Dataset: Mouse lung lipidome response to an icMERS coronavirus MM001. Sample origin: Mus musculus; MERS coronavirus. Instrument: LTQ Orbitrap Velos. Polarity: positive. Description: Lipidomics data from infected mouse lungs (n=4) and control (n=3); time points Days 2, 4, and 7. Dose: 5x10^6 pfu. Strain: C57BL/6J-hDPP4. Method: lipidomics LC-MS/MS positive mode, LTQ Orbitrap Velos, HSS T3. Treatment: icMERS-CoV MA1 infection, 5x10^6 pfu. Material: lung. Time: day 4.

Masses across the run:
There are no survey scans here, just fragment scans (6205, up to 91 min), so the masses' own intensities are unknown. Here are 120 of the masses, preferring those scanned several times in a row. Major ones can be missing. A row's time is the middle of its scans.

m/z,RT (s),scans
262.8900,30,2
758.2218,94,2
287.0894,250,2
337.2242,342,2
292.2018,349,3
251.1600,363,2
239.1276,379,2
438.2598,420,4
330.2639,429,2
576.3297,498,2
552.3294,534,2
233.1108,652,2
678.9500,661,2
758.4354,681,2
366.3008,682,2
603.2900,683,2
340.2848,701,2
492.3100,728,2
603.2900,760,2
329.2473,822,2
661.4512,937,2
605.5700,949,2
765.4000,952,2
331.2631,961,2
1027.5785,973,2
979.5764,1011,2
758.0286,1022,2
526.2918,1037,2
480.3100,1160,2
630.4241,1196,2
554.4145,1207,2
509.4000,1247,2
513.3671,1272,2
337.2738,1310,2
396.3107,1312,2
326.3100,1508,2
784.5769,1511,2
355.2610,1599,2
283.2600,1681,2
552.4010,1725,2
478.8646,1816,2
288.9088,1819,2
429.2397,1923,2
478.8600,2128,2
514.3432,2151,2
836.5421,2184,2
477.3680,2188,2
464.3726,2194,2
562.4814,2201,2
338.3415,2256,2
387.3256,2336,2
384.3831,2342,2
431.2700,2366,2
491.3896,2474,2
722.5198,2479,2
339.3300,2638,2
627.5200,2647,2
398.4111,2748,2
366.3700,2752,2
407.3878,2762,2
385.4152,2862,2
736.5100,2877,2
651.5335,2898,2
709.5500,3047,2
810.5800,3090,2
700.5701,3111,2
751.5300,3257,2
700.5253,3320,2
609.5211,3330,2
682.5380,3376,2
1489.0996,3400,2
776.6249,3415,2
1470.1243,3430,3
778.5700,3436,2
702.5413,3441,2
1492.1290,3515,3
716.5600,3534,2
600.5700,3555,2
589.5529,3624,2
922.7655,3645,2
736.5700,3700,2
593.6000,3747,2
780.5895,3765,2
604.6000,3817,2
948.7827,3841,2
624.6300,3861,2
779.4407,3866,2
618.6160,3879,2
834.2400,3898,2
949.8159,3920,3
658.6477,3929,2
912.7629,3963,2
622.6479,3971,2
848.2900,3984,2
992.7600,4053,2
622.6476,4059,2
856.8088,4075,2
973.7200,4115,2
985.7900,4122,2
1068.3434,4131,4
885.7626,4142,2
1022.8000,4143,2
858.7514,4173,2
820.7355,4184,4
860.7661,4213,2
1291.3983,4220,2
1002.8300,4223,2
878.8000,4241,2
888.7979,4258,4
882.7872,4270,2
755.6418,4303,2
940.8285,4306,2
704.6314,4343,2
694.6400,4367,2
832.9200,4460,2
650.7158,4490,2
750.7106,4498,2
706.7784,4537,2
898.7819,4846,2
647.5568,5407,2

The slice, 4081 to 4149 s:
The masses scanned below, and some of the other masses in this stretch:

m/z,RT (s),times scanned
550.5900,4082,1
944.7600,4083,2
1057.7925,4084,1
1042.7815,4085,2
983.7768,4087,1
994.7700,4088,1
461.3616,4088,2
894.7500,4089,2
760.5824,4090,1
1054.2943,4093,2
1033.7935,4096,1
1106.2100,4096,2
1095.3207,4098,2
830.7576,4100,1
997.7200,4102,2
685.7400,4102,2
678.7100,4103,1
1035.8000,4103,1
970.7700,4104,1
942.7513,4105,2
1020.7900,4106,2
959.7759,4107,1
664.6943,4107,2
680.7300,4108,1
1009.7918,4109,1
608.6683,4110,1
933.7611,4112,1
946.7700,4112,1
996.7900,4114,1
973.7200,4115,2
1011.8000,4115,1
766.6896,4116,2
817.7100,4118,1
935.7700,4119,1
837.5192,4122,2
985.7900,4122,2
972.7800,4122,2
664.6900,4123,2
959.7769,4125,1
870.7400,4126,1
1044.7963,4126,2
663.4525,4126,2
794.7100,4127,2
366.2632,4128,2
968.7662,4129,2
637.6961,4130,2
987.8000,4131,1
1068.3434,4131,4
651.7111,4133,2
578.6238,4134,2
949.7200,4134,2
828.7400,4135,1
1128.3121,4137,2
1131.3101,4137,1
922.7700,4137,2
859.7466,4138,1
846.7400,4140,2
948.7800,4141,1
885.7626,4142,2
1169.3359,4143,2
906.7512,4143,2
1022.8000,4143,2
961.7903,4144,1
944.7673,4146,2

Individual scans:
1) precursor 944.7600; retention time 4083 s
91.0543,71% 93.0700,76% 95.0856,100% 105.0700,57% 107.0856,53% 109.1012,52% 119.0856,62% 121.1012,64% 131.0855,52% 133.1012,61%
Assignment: Best ion formula, uncertain: C61H100NO6+.

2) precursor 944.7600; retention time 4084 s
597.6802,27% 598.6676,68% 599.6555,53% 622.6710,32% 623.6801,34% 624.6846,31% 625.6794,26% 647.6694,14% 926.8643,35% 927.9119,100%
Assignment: Best ion formula, uncertain: C61H100NO6+. The selected precursor is its M+2 isotope peak.

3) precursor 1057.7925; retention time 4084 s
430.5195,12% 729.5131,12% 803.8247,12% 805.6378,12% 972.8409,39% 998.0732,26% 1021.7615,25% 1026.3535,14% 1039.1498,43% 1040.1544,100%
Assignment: Best ion formula, uncertain: C69H105N2O6+. Another ion of the same compound would help confirm this.

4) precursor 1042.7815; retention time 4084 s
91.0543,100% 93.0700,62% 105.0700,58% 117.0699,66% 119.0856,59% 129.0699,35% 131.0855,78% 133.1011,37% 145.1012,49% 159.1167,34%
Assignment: C69H104NO6+; most likely C69H100O6 as [M+NH4]+. No structure assigned. Confidence 0.84.
Assigned peaks: 91.0543: C7H7+; 93.0700: C7H9+; 105.0700: C8H9+; 117.0699: C9H9+; 119.0856: C9H11+; 129.0699: C10H9+; 131.0855: C10H11+; 133.1011: C10H13+; 145.1012: C11H13+; 159.1167: C12H15+

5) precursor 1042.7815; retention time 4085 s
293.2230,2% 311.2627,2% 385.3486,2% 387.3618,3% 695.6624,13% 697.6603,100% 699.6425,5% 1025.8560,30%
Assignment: C69H104NO6+; most likely C69H100O6 as [M+NH4]+. No structure assigned. A better scan would help confirm this. Confidence 0.80.
Assigned peaks: 695.6624: C47H85NO2+•; 697.6603: C51H85+; 699.6425: C50H83O+

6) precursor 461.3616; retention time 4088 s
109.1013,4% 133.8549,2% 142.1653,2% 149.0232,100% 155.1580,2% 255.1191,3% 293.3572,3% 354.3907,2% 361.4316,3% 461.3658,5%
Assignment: Best ion formula, uncertain: C29H49O4+. Confidence 0.71.
Candidates for C29H48O4 [M+H]+, with the chance of each: 1-O-decyl 2-O-undecyl benzene-1,2-dicarboxylate, CCCCCCCCCCCOC(=O)c1ccccc1C(=O)OCCCCCCCCCC: 22%; 1-O-decyl 2-O-(9-methyldecyl) benzene-1,2-dicarboxylate, CCCCCCCCCCOC(=O)c1ccccc1C(=O)OCCCCCCCCC(C)C: 6%; 1-O-hexadecyl 2-O-(3-methylbutyl) benzene-1,2-dicarboxylate, CCCCCCCCCCCCCCCCOC(=O)c1ccccc1C(=O)OCCC(C)C: 4%; 2-O-(8-methylnonyl) 1-O-undecyl benzene-1,2-dicarboxylate, CCCCCCCCCCCOC(=O)c1ccccc1C(=O)OCCCCCCCC(C)C: 3%; CCCCCCCCCCCCCCCOC(=O)c1ccccc1C(=O)OCCCC(C)C: 3%; not listed: 62%
Assigned peaks: 109.1013: C8H13+; 149.0232: C8H5O3+; 461.3658: precursor

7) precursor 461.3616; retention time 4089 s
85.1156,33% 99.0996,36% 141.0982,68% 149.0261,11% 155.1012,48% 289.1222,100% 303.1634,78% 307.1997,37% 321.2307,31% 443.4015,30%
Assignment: Best ion formula, uncertain: C29H49O4+. A better scan would help confirm this. Much of the strong signal is not assigned to this ion.

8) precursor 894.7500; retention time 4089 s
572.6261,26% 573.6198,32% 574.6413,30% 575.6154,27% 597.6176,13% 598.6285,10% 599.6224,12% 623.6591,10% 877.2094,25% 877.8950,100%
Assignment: Best ion formula, uncertain: C57H100NO6+. Confidence 0.58.
Assigned peaks: 575.6154: C40H79O+; 597.6176: C39H81O3+; 598.6285: C42H80N+

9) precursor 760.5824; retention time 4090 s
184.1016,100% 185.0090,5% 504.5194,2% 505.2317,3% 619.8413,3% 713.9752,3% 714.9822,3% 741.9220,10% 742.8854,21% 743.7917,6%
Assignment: Best ion formula, uncertain: C42H83NO8P+. Confidence 0.86. Class: Glycerophospholipids.

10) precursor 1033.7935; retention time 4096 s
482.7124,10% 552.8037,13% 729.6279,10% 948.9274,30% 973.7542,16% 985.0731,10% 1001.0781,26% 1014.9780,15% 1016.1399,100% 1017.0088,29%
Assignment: Best ion formula, uncertain: C67H105N2O6+. Another ion of the same compound would help confirm this.

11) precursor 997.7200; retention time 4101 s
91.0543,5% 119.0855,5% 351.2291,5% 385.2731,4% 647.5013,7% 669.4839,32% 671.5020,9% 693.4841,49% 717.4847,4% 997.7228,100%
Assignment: Best ion formula, uncertain: C65H98NaO6+.
Assigned peaks: 91.0543: C7H7+; 119.0855: C9H11+; 997.7228: precursor

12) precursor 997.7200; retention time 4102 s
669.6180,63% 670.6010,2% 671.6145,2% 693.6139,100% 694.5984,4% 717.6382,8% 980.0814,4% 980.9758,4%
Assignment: Best ion formula, uncertain: C65H98NaO6+.

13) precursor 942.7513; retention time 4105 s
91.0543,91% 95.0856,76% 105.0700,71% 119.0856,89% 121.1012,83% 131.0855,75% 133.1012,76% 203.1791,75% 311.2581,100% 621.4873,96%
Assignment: Level 3: TG 58:11 | C61H96O6 | [M+NH4]+.
Assigned peaks: 91.0543: C7H7+; 95.0856: C7H11+; 105.0700: C8H9+; 119.0856: C9H11+; 121.1012: C9H13+; 131.0855: C10H11+; 133.1012: C10H13+; 203.1791: C15H23+; 311.2581: C19H35O3+; 621.4873: C41H65O4+

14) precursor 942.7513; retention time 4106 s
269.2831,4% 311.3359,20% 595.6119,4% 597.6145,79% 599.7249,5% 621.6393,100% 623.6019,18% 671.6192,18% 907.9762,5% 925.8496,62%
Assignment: Best ion formula, uncertain: C61H100NO6+. Confidence 0.74.
Assigned peaks: 269.2831: C18H37O+; 597.6145: C39H81O3+; 623.6019: C43H77NO+•; 671.6192: C41H83O6+

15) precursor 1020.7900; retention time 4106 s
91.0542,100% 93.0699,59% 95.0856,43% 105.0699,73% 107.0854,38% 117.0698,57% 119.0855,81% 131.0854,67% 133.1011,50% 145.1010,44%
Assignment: By mass alone: 145.1010 C11H13+, 133.1011 C10H13+, 131.0854 C10H11+, 119.0855 C9H11+, 117.0698 C9H9+, 107.0854 C8H11+, 105.0699 C8H9+, 95.0856 C7H11+, 93.0699 C7H9+, 91.0542 C7H7+. Often a marker: 91.0542 (benzyl or tropylium); isomers are possible. No confident formula. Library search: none.

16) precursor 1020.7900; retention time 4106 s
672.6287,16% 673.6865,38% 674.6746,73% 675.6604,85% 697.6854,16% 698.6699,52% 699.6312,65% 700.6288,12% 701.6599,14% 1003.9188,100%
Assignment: Best ion formula, uncertain: C67H104NO6+. The selected precursor is its M+2 isotope peak. Confidence 0.62.

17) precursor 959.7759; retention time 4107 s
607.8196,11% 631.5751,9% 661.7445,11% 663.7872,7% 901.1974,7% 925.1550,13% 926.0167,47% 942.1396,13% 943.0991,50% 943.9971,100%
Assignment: Best ion formula, uncertain: C61H103N2O6+. Another ion of the same compound would help confirm this. Much of the strong signal is not assigned to this ion.

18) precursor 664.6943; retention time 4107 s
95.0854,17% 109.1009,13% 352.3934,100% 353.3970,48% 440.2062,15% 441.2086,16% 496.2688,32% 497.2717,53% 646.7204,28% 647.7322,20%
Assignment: By mass alone: 109.1009 C8H13+, 95.0854 C7H11+. No confident formula. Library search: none.

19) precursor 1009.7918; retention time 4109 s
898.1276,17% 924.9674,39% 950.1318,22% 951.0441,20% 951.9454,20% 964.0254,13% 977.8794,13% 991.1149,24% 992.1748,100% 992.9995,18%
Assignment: Best ion formula, uncertain: C65H105N2O6+. Another ion of the same compound would help confirm this.

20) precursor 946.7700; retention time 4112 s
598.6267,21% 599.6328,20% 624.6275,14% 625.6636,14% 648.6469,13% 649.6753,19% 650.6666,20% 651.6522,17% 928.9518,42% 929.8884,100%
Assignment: Best ion formula, uncertain: C61H102NO6+. The selected precursor is its M+2 isotope peak.

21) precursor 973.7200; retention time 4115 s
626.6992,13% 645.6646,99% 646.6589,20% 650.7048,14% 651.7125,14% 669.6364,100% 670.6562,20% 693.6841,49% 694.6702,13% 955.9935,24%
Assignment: The ion is C63H98NaO6+. A better scan would help confirm this.

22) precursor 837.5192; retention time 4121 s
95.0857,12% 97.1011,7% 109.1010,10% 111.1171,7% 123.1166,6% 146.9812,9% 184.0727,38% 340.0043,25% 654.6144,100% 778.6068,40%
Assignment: By mass alone: 123.1166 C9H15+, 111.1171 C8H15+, 109.1010 C8H13+, 97.1011 C7H13+, 95.0857 C7H11+. No confident formula. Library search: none.

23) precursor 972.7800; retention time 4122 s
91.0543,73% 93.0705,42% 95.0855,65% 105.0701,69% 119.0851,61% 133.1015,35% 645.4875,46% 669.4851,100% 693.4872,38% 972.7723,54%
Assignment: By mass alone: 133.1015 C10H13+, 119.0851 C9H11+, 105.0701 C8H9+, 95.0855 C7H11+, 93.0705 C7H9+, 91.0543 C7H7+. Often a marker: 91.0543 (benzyl or tropylium); isomers are possible. No confident formula. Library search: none.

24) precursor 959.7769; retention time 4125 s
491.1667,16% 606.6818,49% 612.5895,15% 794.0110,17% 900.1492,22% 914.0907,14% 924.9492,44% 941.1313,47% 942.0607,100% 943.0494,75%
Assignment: Best ion formula, uncertain: C54H108N2O9P+.

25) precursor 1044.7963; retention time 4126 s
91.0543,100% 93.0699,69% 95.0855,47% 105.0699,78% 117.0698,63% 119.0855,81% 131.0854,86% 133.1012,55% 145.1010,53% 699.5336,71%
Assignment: By mass alone: 145.1010 C11H13+, 133.1012 C10H13+, 131.0854 C10H11+, 119.0855 C9H11+, 117.0698 C9H9+, 105.0699 C8H9+, 95.0855 C7H11+, 93.0699 C7H9+, 91.0543 C7H7+. Often a marker: 91.0543 (benzyl or tropylium); isomers are possible. No confident formula. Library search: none.

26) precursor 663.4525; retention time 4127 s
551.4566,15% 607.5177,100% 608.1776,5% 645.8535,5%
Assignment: The ion is C42H64O4P+. A better scan would help confirm this. Much of the strong signal is not assigned to this ion.

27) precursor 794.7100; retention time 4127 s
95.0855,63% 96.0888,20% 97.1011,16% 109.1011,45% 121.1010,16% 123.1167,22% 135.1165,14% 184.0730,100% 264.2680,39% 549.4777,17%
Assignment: By mass alone: 135.1165 C10H15+, 123.1167 C9H15+, 121.1010 C9H13+, 109.1011 C8H13+, 97.1011 C7H13+, 95.0855 C7H11+. No confident formula. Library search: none.

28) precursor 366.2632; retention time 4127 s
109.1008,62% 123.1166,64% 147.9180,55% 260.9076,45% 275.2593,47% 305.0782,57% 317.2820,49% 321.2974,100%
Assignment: Best ion formula, uncertain: C21H36NO4+.

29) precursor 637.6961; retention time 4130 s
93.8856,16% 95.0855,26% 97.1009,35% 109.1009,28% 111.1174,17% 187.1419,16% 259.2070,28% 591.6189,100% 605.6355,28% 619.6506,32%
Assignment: By mass alone: 111.1174 C8H15+, 109.1009 C8H13+, 97.1009 C7H13+, 95.0855 C7H11+. No confident formula. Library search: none.

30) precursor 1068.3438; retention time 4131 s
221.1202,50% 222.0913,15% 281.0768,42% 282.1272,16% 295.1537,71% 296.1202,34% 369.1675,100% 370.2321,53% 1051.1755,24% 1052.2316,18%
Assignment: Reads as siloxane background ion. A better scan would help confirm this. Confidence 0.93.

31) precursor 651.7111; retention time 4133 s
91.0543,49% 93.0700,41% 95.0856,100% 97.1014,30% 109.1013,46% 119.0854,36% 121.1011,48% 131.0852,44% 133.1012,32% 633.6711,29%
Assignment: By mass alone: 133.1012 C10H13+, 131.0852 C10H11+, 121.1011 C9H13+, 119.0854 C9H11+, 109.1013 C8H13+, 97.1014 C7H13+, 95.0856 C7H11+, 93.0700 C7H9+, 91.0543 C7H7+. Often a marker: 91.0543 (benzyl or tropylium); isomers are possible. Tentative formulas, best first: C43H91N2O+, score 0.14. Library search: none.

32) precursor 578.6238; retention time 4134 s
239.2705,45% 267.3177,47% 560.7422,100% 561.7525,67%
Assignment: Best ion formula, uncertain: C39H80NO+. A better scan would help confirm this.

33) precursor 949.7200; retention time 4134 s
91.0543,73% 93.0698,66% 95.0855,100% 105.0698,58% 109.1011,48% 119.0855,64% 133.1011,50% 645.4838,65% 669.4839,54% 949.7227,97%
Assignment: C61H98NaO6+; most likely C61H98O6 as [M+Na]+. No structure assigned. Confidence 0.74.
Assigned peaks: 91.0543: C7H7+; 93.0698: C7H9+; 95.0855: C7H11+; 105.0698: C8H9+; 109.1011: C8H13+; 119.0855: C9H11+; 133.1011: C10H13+; 949.7227: precursor

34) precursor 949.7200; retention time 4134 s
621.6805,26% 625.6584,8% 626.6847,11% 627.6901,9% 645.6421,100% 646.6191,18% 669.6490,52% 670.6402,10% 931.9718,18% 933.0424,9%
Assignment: Best ion formula, uncertain: C61H98NaO6+. A better scan would help confirm this.

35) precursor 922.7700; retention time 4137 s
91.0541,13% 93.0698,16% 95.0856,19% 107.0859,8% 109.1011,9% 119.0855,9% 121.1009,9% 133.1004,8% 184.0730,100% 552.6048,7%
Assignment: By mass alone: 121.1009 C9H13+, 119.0855 C9H11+, 109.1011 C8H13+, 107.0859 C8H11+, 95.0856 C7H11+, 93.0698 C7H9+, 91.0541 C7H7+. No confident formula. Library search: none.

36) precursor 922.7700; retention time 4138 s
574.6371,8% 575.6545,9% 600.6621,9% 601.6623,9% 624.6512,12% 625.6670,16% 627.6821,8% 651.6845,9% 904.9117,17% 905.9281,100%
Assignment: Best ion formula, uncertain: C59H102NO6+. The selected precursor is its M+2 isotope peak.

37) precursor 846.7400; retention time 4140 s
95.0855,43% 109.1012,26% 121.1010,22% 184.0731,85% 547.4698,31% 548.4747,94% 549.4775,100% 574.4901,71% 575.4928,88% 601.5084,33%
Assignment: By mass alone: 121.1010 C9H13+, 109.1012 C8H13+, 95.0855 C7H11+. No confident formula. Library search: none.

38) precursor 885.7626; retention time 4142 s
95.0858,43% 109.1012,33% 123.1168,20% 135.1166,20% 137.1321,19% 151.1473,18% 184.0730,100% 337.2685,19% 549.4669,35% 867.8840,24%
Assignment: By mass alone: 137.1321 C10H17+, 135.1166 C10H15+, 123.1168 C9H15+, 109.1012 C8H13+, 95.0858 C7H11+. No confident formula. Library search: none.

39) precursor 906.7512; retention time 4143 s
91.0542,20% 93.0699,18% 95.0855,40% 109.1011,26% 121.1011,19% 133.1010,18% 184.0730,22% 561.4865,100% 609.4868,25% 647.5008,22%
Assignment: Lipid: TG 55:8 (C58H96O6, [M+NH4]+). Sum composition; the individual chains are not resolved.
Assigned peaks: 91.0542: C7H7+; 93.0699: C7H9+; 95.0855: C7H11+; 109.1011: C8H13+; 121.1011: C9H13+; 133.1010: C10H13+; 561.4865: C36H65O4+; 609.4868: C40H65O4+; 647.5008: C43H67O4+

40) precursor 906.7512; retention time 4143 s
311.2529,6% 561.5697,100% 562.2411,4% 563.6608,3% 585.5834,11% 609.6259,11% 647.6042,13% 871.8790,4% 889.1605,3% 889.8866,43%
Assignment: Best ion formula, uncertain: C58H100NO6+.

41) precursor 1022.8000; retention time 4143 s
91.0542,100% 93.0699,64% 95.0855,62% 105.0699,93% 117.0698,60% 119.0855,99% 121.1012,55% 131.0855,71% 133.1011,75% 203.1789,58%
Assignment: By mass alone: 133.1011 C10H13+, 131.0855 C10H11+, 121.1012 C9H13+, 119.0855 C9H11+, 117.0698 C9H9+, 105.0699 C8H9+, 95.0855 C7H11+, 93.0699 C7H9+, 91.0542 C7H7+. Often a marker: 91.0542 (benzyl or tropylium); isomers are possible. No confident formula. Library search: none.

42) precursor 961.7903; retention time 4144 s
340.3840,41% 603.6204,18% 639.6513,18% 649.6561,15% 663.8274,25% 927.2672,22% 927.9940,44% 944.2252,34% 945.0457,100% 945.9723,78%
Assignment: Best ion formula, uncertain: C61H105N2O6+. Another ion of the same compound would help confirm this.

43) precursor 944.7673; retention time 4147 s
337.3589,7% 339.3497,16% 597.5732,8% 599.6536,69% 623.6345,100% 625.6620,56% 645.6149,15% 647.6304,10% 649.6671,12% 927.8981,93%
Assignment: Best ion formula, uncertain: C61H102NO6+.
Assigned peaks: 623.6345: C41H83O3+; 625.6620: C45H85+; 645.6149: C43H81O3+; 647.6304: C43H83O3+; 649.6671: C47H85+

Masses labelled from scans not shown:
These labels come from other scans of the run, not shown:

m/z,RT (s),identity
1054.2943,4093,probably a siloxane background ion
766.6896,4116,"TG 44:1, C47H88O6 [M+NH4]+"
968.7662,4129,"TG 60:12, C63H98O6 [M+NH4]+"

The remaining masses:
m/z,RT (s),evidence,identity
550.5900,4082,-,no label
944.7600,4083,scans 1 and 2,perhaps an isotope peak of C61H100NO6+
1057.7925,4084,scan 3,tentatively C69H105N2O6+
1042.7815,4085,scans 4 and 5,probably C69H100O6 [M+NH4]+
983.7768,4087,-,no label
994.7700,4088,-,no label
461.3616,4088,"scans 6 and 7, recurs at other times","tentatively C29H49O4+ (perhaps background, or a peak's tail)"
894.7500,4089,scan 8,tentatively C57H100NO6+
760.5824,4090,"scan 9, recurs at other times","tentatively C42H83NO8P+ (perhaps background, or a peak's tail)"
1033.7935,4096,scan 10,tentatively C67H105N2O6+
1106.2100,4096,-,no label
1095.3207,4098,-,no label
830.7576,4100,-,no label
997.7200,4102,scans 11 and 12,tentatively C65H98NaO6+
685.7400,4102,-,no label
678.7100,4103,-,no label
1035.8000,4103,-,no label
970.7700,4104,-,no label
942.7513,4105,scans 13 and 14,"TG 58:11, C61H96O6 [M+NH4]+"
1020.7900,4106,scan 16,perhaps an isotope peak of C67H104NO6+
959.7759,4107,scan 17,tentatively C61H103N2O6+ (the spectrum may be mixed)
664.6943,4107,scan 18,no label
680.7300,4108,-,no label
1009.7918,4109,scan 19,tentatively C65H105N2O6+
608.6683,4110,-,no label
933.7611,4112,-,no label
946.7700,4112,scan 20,perhaps an isotope peak of C61H102NO6+
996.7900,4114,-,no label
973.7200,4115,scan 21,probably C63H98NaO6+
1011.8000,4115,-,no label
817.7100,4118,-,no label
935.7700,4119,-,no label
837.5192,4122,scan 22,no label
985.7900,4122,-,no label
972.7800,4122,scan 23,no label
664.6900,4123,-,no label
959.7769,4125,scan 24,tentatively C54H108N2O9P+
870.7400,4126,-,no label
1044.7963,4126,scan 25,no label
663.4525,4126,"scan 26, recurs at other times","probably C42H64O4P+ (the spectrum may be mixed) (perhaps background, or a peak's tail)"
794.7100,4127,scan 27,no label
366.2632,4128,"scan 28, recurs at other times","tentatively C21H36NO4+ (perhaps background, or a peak's tail)"
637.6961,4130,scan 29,no label
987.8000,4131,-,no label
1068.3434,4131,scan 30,probably a siloxane background ion
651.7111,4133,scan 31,no label
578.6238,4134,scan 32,tentatively C39H80NO+
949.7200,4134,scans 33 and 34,probably C61H98O6 [M+Na]+
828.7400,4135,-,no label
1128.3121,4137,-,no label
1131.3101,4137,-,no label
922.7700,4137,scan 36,perhaps an isotope peak of C59H102NO6+
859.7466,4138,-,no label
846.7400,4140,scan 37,no label
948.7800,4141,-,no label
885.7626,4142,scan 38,no label
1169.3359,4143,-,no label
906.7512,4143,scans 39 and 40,"TG 55:8, C58H96O6 [M+NH4]+"
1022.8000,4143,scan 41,no label
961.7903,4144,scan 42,tentatively C61H105N2O6+
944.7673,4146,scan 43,tentatively C61H102NO6+